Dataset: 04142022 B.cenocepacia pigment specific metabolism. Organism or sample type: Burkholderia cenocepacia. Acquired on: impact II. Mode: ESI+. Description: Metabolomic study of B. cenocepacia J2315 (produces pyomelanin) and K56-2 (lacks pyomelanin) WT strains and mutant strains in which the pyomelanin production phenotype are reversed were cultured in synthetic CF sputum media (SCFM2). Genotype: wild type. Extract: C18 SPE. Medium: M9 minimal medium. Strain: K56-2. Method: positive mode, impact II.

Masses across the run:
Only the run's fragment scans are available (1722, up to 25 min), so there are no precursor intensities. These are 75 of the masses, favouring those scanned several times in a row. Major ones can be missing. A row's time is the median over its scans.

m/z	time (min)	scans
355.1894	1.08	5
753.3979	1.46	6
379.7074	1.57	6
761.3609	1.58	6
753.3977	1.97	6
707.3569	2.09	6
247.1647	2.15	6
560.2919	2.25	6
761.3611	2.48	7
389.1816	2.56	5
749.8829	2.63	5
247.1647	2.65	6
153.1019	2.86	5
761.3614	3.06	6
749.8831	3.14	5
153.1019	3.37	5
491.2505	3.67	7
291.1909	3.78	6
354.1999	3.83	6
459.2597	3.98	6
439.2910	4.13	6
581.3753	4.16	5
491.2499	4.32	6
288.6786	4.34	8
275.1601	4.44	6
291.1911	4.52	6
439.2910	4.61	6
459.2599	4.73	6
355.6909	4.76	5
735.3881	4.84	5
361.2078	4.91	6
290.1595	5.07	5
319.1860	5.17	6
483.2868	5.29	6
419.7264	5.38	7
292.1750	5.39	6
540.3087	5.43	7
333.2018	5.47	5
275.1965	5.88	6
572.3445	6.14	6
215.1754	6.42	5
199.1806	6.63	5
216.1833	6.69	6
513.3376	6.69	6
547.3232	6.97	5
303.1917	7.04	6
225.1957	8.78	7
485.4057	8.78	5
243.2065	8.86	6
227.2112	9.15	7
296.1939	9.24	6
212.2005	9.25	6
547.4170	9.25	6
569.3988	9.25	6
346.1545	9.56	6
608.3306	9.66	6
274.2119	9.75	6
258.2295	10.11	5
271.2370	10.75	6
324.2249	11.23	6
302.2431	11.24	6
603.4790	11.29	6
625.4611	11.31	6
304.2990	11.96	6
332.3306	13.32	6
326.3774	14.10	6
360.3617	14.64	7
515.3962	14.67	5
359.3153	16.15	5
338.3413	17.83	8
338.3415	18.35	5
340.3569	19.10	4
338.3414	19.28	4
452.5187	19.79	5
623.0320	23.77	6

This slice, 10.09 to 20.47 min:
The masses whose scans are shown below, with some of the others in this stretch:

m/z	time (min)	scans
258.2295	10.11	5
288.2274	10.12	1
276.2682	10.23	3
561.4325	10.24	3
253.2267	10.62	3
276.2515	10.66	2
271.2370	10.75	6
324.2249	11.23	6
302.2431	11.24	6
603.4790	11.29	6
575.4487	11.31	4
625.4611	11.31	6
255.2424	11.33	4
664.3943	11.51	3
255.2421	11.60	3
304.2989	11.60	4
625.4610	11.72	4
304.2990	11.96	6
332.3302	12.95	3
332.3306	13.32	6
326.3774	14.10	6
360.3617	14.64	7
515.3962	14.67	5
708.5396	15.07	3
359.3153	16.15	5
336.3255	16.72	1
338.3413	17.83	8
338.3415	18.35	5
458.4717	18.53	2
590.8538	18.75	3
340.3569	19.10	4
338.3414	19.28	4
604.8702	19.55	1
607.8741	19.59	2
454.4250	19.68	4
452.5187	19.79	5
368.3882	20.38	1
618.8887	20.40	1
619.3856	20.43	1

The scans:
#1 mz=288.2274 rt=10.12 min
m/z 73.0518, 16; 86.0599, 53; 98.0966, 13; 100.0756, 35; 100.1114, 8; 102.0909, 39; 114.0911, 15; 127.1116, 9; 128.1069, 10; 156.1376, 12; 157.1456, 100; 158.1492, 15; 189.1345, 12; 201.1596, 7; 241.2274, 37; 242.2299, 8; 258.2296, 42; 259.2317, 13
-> Level 3: related to the [M+H]+ ion of Fragin, CCCCCCCC(=O)NCC(C(C)C)[N+]([O-])=NO, with +CH2 (+14.0157 Da). Formula C14H29N3O3, [M+H]+. Probably one more CH2 (methylated form or homolog); the site is not known.
Assigned peaks: 86.0599: C4H8NO+; 98.0966: C6H12N+; 100.0756: C5H10NO+; 100.1114: C6H14N+; 102.0909: C5H12NO+; 114.0911: C6H12NO+; 127.1116: C8H15O+; 128.1069: C7H14NO+; 156.1376: C9H18NO+; 201.1596: C10H21N2O2+ loss of C4H9NO

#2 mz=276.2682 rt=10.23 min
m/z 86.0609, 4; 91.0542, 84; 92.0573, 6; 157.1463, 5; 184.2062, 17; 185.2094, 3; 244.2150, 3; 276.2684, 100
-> [M]+ of C19H34N; a weak lead is Benzyl-dimethyl-decylammonium, CCCCCCCCCC[N+](C)(C)Cc1ccccc1 or something close to it. (p = 0.60). Likely class: Benzene and substituted derivatives.
Assigned peaks: 91.0542: C7H7+; 184.2062: C12H26N+ loss of C7H8; 276.2684: C19H34N+ precursor

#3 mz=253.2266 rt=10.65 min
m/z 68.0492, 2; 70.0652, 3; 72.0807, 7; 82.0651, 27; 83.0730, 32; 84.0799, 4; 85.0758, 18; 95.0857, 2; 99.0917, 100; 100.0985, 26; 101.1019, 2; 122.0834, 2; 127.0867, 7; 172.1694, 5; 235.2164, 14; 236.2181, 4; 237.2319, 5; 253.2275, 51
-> Best ion formula, uncertain: C15H29N2O+. (p = 0.88).
Assigned peaks: 72.0807: C4H10N+; 82.0651: C5H8N+; 85.0758: C4H9N2+; 99.0917: C5H11N2+; 127.0867: C6H11N2O+; 172.1694: C10H22NO+ loss of C5H7N; 235.2164: C15H27N2+ loss of H2O; 253.2275: C15H29N2O+ precursor

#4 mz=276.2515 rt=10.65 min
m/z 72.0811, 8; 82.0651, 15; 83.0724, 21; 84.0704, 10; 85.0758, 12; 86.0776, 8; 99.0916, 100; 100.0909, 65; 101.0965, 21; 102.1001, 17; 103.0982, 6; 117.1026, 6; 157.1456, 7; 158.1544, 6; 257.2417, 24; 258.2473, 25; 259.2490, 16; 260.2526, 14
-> Small ions: 103.0982 C3H11N4+, 72.0811 C4H10N+.

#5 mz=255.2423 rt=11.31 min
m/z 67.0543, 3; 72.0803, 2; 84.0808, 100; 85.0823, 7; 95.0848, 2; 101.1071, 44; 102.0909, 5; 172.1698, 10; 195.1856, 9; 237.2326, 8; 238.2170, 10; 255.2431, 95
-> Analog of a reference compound (CCCCCCCCCC(=O)NCCCCCN); mass difference -2.0157, -H2. So [M+H]+ of C15H30N2O. Most simply two fewer hydrogens (one more ring or double bond), position undetermined. The link is tentative.
Assigned peaks: 67.0543: C5H7+; 84.0808: C5H10N+; 95.0848: C7H11+; 101.1071: C5H13N2+; 172.1698: C10H22NO+ loss of C5H9N; 238.2170: C15H28NO+ loss of NH3; 255.2431: C15H31N2O+ precursor

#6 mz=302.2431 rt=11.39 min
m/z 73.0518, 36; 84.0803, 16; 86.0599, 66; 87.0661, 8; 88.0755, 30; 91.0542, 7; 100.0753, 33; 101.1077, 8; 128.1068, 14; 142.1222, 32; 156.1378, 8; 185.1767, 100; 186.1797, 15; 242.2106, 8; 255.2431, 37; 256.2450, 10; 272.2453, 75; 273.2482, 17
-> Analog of Fragin (CCCCCCCC(=O)NCC(C(C)C)[N+]([O-])=NO); mass difference +28.0313, +C2H4. That gives C15H31N3O3 ([M+H]+). Most simply C2H4 more (chain two carbons longer, or two methyls), position undetermined.
Assigned peaks: 84.0803: C5H10N+; 86.0599: C4H8NO+; 88.0755: C4H10NO+; 100.0753: C5H10NO+; 101.1077: C5H13N2+; 128.1068: C7H14NO+; 142.1222: C8H16NO+; 156.1378: C9H18NO+; 242.2106: C14H28NO2+ loss of CH4N2O

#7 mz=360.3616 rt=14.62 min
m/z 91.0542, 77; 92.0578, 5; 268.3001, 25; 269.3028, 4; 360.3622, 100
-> [M]+ of C25H46N: Cetalkonium, CCCCCCCCCCCCCCCC[N+](C)(C)Cc1ccccc1, or an isomer much like it. (p = 0.95). Likely class: Benzene and substituted derivatives.
Assigned peaks: 91.0542: C7H7+; 268.3001: C18H38N+ loss of C7H8; 360.3622: C25H46N+ precursor

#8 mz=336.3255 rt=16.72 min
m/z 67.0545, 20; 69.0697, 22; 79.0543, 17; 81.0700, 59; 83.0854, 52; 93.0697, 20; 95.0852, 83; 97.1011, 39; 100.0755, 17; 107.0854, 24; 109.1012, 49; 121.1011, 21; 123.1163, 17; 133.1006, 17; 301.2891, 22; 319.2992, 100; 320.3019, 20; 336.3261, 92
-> C22H42NO+; most likely C22H41NO as [M+H]+. No structure assigned. (p = 0.93).
Assigned peaks: 67.0545: C5H7+; 69.0697: C5H9+; 79.0543: C6H7+; 81.0700: C6H9+; 83.0854: C6H11+; 93.0697: C7H9+; 95.0852: C7H11+; 97.1011: C7H13+; 100.0755: C5H10NO+; 107.0854: C8H11+; 109.1012: C8H13+; 121.1011: C9H13+; 123.1163: C9H15+; 133.1006: C10H13+; 301.2891: C22H37+ loss of H2O + NH3; 319.2992: C22H39O+ loss of NH3; 336.3261: C22H42NO+ precursor

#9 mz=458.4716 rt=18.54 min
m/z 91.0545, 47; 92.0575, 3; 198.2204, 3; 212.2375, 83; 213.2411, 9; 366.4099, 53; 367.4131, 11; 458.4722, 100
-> [M]+ of C32H60N; probably benzyl-didodecyl-methylazanium, CCCCCCCCCCCC[N+](C)(CCCCCCCCCCCC)Cc1ccccc1 or a near isomer. (p = 0.76). Likely class: Benzene and substituted derivatives.
Assigned peaks: 91.0545: C7H7+; 212.2375: C14H30N+; 366.4099: C25H52N+ loss of C7H8; 458.4722: C32H60N+ precursor

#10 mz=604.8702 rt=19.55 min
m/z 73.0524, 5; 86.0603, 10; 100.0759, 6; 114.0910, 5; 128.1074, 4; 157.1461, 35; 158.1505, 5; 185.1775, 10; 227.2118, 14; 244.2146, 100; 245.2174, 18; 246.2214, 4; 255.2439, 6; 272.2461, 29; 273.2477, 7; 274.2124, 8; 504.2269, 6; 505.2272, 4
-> Small ions: 100.0759 C5H10NO+, 86.0603 C4H8NO+.

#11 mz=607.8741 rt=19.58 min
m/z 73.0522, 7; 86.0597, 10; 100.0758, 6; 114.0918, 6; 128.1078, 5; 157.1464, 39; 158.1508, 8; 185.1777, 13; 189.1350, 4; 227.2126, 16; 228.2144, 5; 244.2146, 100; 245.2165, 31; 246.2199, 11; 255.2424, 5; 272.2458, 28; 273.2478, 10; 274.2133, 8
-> Small ions: 114.0918 C6H12NO+, 100.0758 C5H10NO+, 86.0597 C4H8NO+.

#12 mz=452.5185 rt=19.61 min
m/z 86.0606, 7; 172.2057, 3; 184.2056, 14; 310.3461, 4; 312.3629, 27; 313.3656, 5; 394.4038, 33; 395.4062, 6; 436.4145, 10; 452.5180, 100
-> The ion is C31H66N+. A better scan would help confirm this.

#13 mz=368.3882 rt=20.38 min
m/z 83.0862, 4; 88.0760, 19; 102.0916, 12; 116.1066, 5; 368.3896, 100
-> C24H50NO+; most likely C24H49NO as [M+H]+. No structure assigned. (p = 0.97).
Possible structures for C24H49NO [M+H]+ (probability): tetracosanamide, CCCCCCCCCCCCCCCCCCCCCCCC(N)=O, p=41%; 4-icosylmorpholine, CCCCCCCCCCCCCCCCCCCCN1CCOCC1, p=4%; not listed, p=55%
Assigned peaks: 83.0862: C6H11+; 88.0760: C4H10NO+; 102.0916: C5H12NO+; 116.1066: C6H14NO+; 368.3896: C24H50NO+ precursor

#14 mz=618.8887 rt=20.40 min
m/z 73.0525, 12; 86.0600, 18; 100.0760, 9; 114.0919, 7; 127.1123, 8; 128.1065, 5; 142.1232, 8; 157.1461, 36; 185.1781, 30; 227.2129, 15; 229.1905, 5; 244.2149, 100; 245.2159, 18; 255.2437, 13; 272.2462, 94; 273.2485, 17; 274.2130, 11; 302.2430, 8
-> Small ions: 142.1232 C8H16NO+, 127.1123 C8H15O+, 114.0919 C6H12NO+, 100.0760 C5H10NO+, 86.0600 C4H8NO+.

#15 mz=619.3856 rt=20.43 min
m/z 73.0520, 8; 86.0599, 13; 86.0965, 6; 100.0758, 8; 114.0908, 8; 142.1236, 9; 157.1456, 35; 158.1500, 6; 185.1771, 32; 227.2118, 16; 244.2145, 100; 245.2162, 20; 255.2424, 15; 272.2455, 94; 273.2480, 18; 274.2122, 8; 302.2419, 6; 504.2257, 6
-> Small ions: 100.0758 C5H10NO+, 86.0965 C5H12N+, 86.0599 C4H8NO+.

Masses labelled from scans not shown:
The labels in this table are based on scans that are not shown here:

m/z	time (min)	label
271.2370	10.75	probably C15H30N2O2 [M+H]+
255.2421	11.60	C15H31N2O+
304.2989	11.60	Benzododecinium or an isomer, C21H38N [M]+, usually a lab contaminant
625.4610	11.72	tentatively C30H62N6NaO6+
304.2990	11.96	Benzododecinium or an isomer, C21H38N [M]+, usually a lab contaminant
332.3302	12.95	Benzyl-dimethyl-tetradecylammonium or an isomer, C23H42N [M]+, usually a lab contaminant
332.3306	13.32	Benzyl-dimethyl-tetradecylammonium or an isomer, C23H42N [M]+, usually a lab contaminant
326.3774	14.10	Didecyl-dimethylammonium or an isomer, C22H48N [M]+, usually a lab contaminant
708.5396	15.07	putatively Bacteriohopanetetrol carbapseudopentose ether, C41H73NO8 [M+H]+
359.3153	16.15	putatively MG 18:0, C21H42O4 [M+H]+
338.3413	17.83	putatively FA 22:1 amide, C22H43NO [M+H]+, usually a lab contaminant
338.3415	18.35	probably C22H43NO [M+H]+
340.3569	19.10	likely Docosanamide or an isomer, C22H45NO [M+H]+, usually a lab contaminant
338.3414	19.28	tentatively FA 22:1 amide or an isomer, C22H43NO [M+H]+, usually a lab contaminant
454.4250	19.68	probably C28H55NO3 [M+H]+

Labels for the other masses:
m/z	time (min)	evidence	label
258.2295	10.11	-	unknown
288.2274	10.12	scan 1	probably C14H29N3O3 [M+H]+
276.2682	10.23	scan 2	tentatively Benzyl-dimethyl-decylammonium or an isomer, C19H34N [M]+, usually a lab contaminant
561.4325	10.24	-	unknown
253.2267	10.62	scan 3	tentatively C15H29N2O+
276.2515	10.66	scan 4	unknown
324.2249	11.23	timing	probably [M+Na]+ of the molecule that gives 302.2431 (C15H31N3O3)
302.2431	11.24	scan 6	probably C15H31N3O3 [M+H]+
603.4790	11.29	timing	probably [2M+H]+ of the molecule that gives 302.2431 (C15H31N3O3)
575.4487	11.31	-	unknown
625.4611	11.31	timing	probably [2M+Na]+ of the molecule that gives 302.2431 (C15H31N3O3)
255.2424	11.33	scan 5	probably C15H30N2O [M+H]+
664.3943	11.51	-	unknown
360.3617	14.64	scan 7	Cetalkonium or an isomer, C25H46N [M]+, usually a lab contaminant
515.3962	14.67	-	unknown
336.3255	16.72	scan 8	probably C22H41NO [M+H]+
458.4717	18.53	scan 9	likely benzyl-didodecyl-methylazanium or an isomer, C32H60N [M]+, usually a lab contaminant
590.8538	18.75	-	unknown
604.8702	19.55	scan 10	unknown
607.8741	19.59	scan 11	unknown
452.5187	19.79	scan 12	probably C31H66N+
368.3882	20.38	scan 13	probably C24H49NO [M+H]+
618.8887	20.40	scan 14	unknown
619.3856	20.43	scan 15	unknown

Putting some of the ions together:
- At 11.24 min, 4 masses probably come from one molecule, C15H31N3O3: 302.2431 [M+H]+, 324.2249 [M+Na]+, 603.4790 [2M+H]+ and 625.4611 [2M+Na]+.